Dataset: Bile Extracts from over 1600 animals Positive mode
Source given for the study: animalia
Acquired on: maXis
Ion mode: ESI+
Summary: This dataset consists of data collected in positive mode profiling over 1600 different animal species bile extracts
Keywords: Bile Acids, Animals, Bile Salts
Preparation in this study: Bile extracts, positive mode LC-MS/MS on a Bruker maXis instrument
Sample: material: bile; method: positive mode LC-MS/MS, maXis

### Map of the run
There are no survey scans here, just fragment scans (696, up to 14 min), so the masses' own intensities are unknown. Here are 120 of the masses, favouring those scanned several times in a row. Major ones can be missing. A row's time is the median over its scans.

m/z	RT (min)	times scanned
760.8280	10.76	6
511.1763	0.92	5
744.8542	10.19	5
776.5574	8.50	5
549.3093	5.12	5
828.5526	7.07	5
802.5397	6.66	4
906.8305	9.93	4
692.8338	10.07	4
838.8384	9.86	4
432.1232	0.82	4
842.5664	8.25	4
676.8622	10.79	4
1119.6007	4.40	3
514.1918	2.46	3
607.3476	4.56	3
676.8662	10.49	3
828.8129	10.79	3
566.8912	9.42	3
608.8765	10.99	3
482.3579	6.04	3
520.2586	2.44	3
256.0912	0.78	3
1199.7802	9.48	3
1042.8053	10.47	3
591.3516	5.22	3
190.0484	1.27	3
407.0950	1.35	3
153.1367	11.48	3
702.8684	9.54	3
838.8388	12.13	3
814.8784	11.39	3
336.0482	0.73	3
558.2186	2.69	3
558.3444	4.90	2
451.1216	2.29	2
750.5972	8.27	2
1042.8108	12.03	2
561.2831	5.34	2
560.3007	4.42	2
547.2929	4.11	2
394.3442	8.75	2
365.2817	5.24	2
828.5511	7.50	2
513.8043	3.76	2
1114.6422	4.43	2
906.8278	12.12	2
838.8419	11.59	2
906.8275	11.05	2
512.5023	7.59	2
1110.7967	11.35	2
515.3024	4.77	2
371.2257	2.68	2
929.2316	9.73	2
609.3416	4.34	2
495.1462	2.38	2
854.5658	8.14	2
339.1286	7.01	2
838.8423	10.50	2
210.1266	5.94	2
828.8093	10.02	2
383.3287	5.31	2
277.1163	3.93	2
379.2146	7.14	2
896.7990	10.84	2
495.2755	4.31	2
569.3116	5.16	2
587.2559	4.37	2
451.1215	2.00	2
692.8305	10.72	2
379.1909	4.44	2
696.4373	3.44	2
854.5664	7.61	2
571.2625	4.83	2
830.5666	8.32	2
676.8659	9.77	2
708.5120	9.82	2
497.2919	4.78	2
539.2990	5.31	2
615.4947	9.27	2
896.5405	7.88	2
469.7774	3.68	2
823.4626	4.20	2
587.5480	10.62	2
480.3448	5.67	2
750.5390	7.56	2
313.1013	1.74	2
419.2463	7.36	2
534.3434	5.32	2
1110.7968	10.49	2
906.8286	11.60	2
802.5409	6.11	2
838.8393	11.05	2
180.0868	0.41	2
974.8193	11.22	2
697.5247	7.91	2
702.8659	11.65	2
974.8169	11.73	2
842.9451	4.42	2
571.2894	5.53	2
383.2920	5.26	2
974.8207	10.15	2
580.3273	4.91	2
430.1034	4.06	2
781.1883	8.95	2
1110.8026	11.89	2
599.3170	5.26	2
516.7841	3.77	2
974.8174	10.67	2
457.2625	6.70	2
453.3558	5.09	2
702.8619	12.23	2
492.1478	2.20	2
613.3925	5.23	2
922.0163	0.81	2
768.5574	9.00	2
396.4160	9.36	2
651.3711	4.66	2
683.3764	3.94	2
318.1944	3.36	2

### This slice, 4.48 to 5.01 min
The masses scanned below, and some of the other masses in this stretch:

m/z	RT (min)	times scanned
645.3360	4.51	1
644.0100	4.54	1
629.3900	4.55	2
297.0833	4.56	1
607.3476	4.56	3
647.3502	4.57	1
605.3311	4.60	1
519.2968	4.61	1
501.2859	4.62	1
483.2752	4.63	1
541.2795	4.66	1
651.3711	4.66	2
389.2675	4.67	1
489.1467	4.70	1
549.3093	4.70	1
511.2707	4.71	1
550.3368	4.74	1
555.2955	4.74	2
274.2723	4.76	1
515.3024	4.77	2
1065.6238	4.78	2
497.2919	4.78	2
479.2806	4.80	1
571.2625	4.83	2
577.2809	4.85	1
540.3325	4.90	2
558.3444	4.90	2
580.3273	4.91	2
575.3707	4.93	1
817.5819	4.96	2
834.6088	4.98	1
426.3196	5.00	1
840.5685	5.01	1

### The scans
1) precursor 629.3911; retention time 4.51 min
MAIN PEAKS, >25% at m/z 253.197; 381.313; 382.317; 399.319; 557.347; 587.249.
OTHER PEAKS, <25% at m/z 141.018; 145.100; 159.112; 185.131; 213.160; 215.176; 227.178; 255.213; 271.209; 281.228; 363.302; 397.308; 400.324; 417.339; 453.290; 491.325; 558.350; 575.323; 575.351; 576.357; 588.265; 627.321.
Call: Ion C33H57O11+, likely [M+H]+ of C33H56O11; structure open.

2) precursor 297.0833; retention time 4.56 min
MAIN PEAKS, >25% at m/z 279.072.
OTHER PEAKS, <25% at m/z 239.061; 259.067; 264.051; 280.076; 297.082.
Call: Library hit: Flunixin; C14H11F3N2O2; [M+H]+; c1cc(Nc2ncccc2C(=O)O)c(C)c(C(F)(F)F)c1. Belongs to Benzenoids > Benzene and substituted derivatives.
Peak formulas, by exact mass:
239.061 = C11H9F2N2O2+ (loss of C3H3F)
279.072 = C14H10F3N2O+ (loss of H2O)
297.082 = precursor

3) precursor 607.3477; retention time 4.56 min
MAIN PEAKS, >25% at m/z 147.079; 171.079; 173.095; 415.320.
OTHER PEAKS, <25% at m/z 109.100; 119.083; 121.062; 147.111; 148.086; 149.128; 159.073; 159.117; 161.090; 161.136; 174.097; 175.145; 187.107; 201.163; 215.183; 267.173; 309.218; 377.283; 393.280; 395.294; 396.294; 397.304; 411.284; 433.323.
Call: Ion formula probably C33H51O10+. Estimated probability 0.54.
Peak formulas, by exact mass:
109.100 = C8H13+
147.079 = C10H11O+
159.117 = C12H15+
171.079 = C12H11O+
173.095 = C12H13O+
201.163 = C15H21+
267.173 = C19H23O+
309.218 = C22H29O+
377.283 = C27H37O+
395.294 = C27H39O2+
415.320 = C27H43O3+

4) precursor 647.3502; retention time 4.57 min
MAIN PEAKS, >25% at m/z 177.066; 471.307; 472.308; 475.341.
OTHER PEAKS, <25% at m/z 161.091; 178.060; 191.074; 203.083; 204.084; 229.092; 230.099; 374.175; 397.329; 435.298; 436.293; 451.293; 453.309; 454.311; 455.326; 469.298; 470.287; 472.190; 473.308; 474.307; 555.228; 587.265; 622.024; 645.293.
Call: Ion formula probably C31H55N2O10S+. Another ion of the same compound would help confirm this. Estimated probability 0.51.
Peak formulas, by exact mass:
161.091 = C6H13N2O3+
177.066 = C9H9N2O2+
191.074 = C8H15O3S+
229.092 = C7H17O8+
230.099 = C14H16NS+
397.329 = C24H45O4+
470.287 = C28H40NO5+

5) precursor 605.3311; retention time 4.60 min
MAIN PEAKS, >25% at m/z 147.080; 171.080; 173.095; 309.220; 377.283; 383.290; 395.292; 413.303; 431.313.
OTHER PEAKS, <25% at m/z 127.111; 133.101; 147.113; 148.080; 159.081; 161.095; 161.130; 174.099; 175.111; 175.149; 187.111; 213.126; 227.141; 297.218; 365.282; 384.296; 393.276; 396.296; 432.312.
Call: Ion formula probably C33H49O10+. Estimated probability 0.54.
Peak formulas, by exact mass:
127.111 = C8H15O+
133.101 = C10H13+
147.080 = C10H11O+
159.081 = C11H11O+
161.095 = C11H13O+
171.080 = C12H11O+
173.095 = C12H13O+
175.111 = C12H15O+
175.149 = C13H19+
187.111 = C13H15O+
213.126 = C15H17O+
227.141 = C16H19O+
297.218 = C21H29O+
309.220 = C22H29O+
365.282 = C26H37O+
377.283 = C27H37O+
383.290 = C26H39O2+
393.276 = C27H37O2+
395.292 = C27H39O2+
413.303 = C27H41O3+
431.313 = C27H43O4+

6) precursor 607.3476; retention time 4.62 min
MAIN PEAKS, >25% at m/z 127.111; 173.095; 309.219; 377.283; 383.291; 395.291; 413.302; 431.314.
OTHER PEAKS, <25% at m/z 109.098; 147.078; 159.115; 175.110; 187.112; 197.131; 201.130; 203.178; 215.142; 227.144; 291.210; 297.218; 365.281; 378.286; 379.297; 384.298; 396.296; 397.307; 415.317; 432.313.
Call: Ion formula probably C33H51O10+. Estimated probability 0.56.
Peak formulas, by exact mass:
127.111 = C8H15O+
159.115 = C12H15+
173.095 = C12H13O+
187.112 = C13H15O+
197.131 = C15H17+
203.178 = C15H23+
215.142 = C15H19O+
227.144 = C16H19O+
291.210 = C22H27+
309.219 = C22H29O+
365.281 = C26H37O+
377.283 = C27H37O+
379.297 = C27H39O+
383.291 = C26H39O2+
395.291 = C27H39O2+
397.307 = C27H41O2+
413.302 = C27H41O3+
415.317 = C27H43O3+
431.314 = C27H43O4+

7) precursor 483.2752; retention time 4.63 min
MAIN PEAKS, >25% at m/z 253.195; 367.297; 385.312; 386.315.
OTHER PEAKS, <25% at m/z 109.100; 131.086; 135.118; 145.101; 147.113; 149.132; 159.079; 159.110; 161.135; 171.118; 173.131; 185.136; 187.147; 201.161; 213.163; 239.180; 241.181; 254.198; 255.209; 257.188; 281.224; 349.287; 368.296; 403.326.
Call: Composition C26H43O6S+; not identified further. Estimated probability 1.00. Class: Steroids and steroid derivatives.
Peak formulas, by exact mass:
109.100 = C8H13+
131.086 = C10H11+
135.118 = C10H15+
145.101 = C11H13+
149.132 = C11H17+
159.079 = C11H11O+
161.135 = C9H21S+
171.118 = C10H19S+
173.131 = C13H17+
185.136 = C11H21S+
187.147 = C14H19+
213.163 = C16H21+
241.181 = C14H25O3+
253.195 = C19H25+
255.209 = C19H27+
257.188 = C18H25O+
281.224 = C21H29+
385.312 = C26H41O2+ (loss of H2O4S)

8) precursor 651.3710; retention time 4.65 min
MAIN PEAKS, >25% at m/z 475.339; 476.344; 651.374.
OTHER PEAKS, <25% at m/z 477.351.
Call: Ion C33H56NaO11+, likely [M+Na]+ of C33H56O11; structure open. Estimated probability 0.93. Class: Steroids and steroid derivatives.
Candidates for C33H56O11 [M+Na]+, with the chance of each:
CC(CC(CC(C)(C)O)OC1OC(C(=O)O)C(O)C(O)C1O)C1CCC2C3C(O)CC4CC(O)CCC4(C)C3CC(O)C12C (10%)
other (90%)
Peak formulas, by exact mass:
475.339 = C27H48NaO5+
477.351 = C27H50NaO5+
651.374 = precursor

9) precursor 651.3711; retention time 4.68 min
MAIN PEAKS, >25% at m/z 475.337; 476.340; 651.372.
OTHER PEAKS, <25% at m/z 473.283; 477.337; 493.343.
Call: Ion C33H56NaO11+, likely [M+Na]+ of C33H56O11; structure open. Estimated probability 0.89. Class: Steroids and steroid derivatives. Another ion of the same compound would help confirm this.
Peak formulas, by exact mass:
473.283 = C26H42NaO6+
475.337 = C27H48NaO5+
651.372 = precursor

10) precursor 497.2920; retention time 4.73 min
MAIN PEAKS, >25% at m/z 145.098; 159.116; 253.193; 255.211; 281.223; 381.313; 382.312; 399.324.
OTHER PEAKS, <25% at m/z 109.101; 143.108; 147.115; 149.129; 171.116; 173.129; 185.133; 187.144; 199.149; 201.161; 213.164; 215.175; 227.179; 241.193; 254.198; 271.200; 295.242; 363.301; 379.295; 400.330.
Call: Composition C27H45O6S+; not identified further.

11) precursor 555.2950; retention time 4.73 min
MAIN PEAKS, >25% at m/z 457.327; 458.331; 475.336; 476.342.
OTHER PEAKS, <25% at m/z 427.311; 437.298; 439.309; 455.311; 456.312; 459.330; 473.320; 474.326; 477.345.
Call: Ion C27H48NaO8S+, likely [M+Na]+ of C27H48O8S; structure open. Estimated probability 0.95. Class: Steroids and steroid derivatives.
Peak formulas, by exact mass:
457.327 = C27H46NaO4+ (loss of H2O4S)
473.320 = C27H46NaO5+ (loss of H2O3S)
475.336 = C27H48NaO5+ (loss of SO3)

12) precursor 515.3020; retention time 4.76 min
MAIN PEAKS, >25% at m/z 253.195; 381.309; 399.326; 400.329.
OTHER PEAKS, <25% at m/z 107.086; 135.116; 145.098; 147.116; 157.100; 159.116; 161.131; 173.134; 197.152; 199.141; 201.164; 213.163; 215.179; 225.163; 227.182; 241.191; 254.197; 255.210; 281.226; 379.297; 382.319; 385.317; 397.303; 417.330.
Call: Composition C27H47O7S+; not identified further. Estimated probability 1.00.
Peak formulas, by exact mass:
107.086 = C8H11+
135.116 = C10H15+
147.116 = C11H15+
157.100 = C12H13+
159.116 = C12H15+
161.131 = C12H17+
173.134 = C13H17+
197.152 = C12H21O2+
201.164 = C15H21+
213.163 = C16H21+
215.179 = C16H23+
225.163 = C17H21+
227.182 = C14H27S+
253.195 = C19H25+
255.210 = C19H27+
281.226 = C21H29+
399.326 = C24H47O2S+

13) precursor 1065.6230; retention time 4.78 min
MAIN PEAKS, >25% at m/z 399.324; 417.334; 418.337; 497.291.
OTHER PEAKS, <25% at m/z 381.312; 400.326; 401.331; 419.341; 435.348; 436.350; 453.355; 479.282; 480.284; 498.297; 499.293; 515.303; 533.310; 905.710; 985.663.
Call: Composition C54H97O16S2+; not identified further. Estimated probability 1.00. Class: Steroids and steroid derivatives.
Candidates for C27H48O8S [2M+H]+, with the chance of each:
5b-Cyprinol sulfate, CC(CCCC(CO)COS(=O)(=O)O)C1CCC2C3C(O)CC4CC(O)CCC4(C)C3CC(O)C12C (24%)
CC(CCCC(CO)COS(=O)(=O)O)C1CCC2C3C(O)CC4CC(O)CCC4(C)C3C(O)CC12C (7%)
CC(CCCC(C)(O)COS(=O)(=O)O)C1CCC2C3C(O)CC4CC(O)CCC4(C)C3CC(O)C12C (3%)
other (66%)
Peak formulas, by exact mass:
381.312 = C27H41O+
399.324 = C27H43O2+
417.334 = C27H45O3+

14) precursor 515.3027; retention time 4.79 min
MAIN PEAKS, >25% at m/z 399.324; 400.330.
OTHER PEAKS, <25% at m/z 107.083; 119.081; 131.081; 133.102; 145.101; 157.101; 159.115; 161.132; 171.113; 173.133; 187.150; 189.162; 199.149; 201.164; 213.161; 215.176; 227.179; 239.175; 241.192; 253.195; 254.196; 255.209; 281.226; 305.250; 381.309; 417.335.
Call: Composition C27H47O7S+; not identified further. Some main peaks are unassigned, so the spectrum may be mixed.

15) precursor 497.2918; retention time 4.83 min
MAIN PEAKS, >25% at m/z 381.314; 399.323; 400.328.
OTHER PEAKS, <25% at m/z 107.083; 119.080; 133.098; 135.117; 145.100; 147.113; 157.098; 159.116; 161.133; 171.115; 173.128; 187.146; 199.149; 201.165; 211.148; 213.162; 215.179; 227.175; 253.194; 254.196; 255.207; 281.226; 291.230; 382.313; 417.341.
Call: Composition C27H45O6S+; not identified further. Estimated probability 0.99. Class: Steroids and steroid derivatives.
Peak formulas, by exact mass:
135.117 = C10H15+
145.100 = C11H13+
159.116 = C12H15+
161.133 = C12H17+
199.149 = C15H19+
211.148 = C16H19+
213.162 = C16H21+
215.179 = C16H23+
253.194 = C19H25+
281.226 = C21H29+
291.230 = C19H31O2+
399.323 = C27H43O2+ (loss of H2O4S)

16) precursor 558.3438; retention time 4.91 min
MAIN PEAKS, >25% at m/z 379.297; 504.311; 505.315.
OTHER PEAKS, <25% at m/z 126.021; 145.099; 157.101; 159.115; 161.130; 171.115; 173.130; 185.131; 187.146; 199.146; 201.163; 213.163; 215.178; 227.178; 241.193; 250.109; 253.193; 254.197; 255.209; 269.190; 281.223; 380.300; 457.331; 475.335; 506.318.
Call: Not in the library, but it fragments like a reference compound (CC(CCC(=O)NCCS(=O)(=O)O)C1C(O)CC2C3C(O)CC4CC(O)CCC4(C)C3CCC21C) offset by +42.0470 = +C3H6. Formula C29H51NO7S, [M+H]+. The formula is firmer than the structure.
Peak formulas, by exact mass:
126.021 = C2H8NO3S+
157.101 = C12H13+
171.115 = C13H15+
185.131 = C14H17+
187.146 = C14H19+
199.146 = C15H19+
201.163 = C15H21+
213.163 = C16H21+
215.178 = C16H23+
227.178 = C17H23+
241.193 = C18H25+
253.193 = C19H25+
255.209 = C19H27+
269.190 = C19H25O+
281.223 = C21H29+
379.297 = C27H39O+
504.311 = C29H46NO4S+ (loss of 3 H2O)

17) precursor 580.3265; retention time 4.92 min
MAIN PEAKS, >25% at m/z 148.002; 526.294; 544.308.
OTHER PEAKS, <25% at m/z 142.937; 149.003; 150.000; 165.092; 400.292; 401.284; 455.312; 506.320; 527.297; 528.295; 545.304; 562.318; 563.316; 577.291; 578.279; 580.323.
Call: Elutes with scan 16, and together they fit one molecule, C29H51NO7S, as [M+H]+ there and [M+Na]+ here. So this ion is probably C29H51NNaO7S+.
Peak formulas, by exact mass:
562.318 = C29H49NNaO6S+ (loss of H2O)
580.323 = precursor

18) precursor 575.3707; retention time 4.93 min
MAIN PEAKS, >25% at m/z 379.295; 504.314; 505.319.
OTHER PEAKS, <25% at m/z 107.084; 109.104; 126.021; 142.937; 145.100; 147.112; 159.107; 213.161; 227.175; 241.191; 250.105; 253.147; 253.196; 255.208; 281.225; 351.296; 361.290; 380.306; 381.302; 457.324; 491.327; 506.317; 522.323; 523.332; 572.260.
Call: Elutes with scan 16, and together they fit one molecule, C29H51NO7S, as [M+H]+ there and [M+NH4]+ here. [M+NH4]+ of C29H51NO7S; a weak lead is CC(CCCC(C)C1CCC2C3C(O)CC4CC(O)CCC4(C)C3CC(O)C12C)C(=O)NCCS(=O)(=O)O or something close to it. A better scan would help confirm this. Estimated probability 0.51.
Candidates for C29H51NO7S [M+NH4]+, with the chance of each:
CC(CCCC(C)C1CCC2C3C(O)CC4CC(O)CCC4(C)C3CC(O)C12C)C(=O)NCCS(=O)(=O)O (21%)
CC(CCCC(C)C1CCC2C3C(O)CC4CC(O)CC(O)C4(C)C3CCC12C)C(=O)NCCS(=O)(=O)O (3%)
other (76%)
Peak formulas, by exact mass:
107.084 = C8H11+
126.021 = C2H8NO3S+
145.100 = C11H13+
147.112 = C6H15N2O2+
213.161 = C11H21N2O2+
227.175 = C12H23N2O2+
241.191 = C13H25N2O2+
253.147 = C11H25O4S+
255.208 = C14H27N2O2+
281.225 = C21H29+
379.295 = C22H39N2O3+
504.314 = C29H46NO4S+
522.323 = C29H48NO5S+ (loss of 2 H2O + NH3)

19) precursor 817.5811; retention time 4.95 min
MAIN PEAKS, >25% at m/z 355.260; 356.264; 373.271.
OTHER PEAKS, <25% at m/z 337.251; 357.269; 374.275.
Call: Composition C48H81O10+; not identified further. Estimated probability 1.00. Class: Steroids and steroid derivatives.
Peak formulas, by exact mass:
355.260 = C24H35O2+
373.271 = C24H37O3+

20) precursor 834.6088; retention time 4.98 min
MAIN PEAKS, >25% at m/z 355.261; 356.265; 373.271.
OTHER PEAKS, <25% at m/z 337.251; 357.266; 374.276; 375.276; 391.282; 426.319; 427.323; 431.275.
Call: Composition C48H84NO10+; not identified further. Estimated probability 0.97.
Peak formulas, by exact mass:
337.251 = C24H33O+
355.261 = C24H35O2+
373.271 = C24H37O3+
391.282 = C24H39O4+

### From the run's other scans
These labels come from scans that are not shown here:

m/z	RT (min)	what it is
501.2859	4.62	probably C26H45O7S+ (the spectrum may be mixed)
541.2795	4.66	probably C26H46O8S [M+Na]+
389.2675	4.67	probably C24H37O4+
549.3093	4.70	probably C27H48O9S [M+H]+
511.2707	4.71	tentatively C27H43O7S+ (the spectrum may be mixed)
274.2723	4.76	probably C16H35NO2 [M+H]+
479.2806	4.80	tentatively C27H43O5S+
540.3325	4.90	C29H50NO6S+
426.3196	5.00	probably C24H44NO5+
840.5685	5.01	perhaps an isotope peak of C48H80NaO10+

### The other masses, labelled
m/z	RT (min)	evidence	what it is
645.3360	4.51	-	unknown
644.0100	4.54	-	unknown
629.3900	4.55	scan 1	probably C33H56O11 [M+H]+
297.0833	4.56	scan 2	putatively Flunixin, C14H11F3N2O2 [M+H]+
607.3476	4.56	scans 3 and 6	tentatively C33H51O10+
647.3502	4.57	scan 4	tentatively C31H55N2O10S+
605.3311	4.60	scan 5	tentatively C33H49O10+
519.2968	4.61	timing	probably [M+H]+ of the molecule that gives 541.2795 (C26H46O8S)
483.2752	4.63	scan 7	C26H43O6S+
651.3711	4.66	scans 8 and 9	probably C33H56O11 [M+Na]+
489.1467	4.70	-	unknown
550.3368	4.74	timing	probably [M+NH4]+ of the molecule that gives 555.2955 (C27H48O8S)
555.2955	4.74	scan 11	probably C27H48O8S [M+Na]+
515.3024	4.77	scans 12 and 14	C27H47O7S+
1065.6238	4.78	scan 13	C54H97O16S2+
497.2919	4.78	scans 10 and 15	probably C27H45O6S+
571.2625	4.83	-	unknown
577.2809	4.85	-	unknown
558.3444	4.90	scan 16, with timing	probably [M+H]+ of the molecule that gives 575.3707 (C29H51NO7S)
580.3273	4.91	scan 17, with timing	probably [M+Na]+ of the molecule that gives 575.3707 (C29H51NO7S)
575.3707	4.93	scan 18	tentatively CC(CCCC(C)C1CCC2C3C(O)CC4CC(O)CCC4(C)C3CC(O)C12C)C(=O)NCCS(=O)(=O)O or an isomer, C29H51NO7S [M+NH4]+
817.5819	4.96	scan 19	C48H81O10+
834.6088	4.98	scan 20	C48H84NO10+

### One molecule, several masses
- At 4.66 min, 2 masses probably come from one molecule, C26H46O8S: 541.2795 [M+Na]+ and 519.2968 [M+H]+.
- At 4.74 min, 2 masses probably come from one molecule, C27H48O8S: 555.2955 [M+Na]+ and 550.3368 [M+NH4]+.
- At 4.93 min, 3 masses probably come from one molecule, tentatively CC(CCCC(C)C1CCC2C3C(O)CC4CC(O)CCC4(C)C3CC(O)C12C)C(=O)NCCS(=O)(=O)O or an isomer (C29H51NO7S): 575.3707 [M+NH4]+, 558.3444 [M+H]+ and 580.3273 [M+Na]+.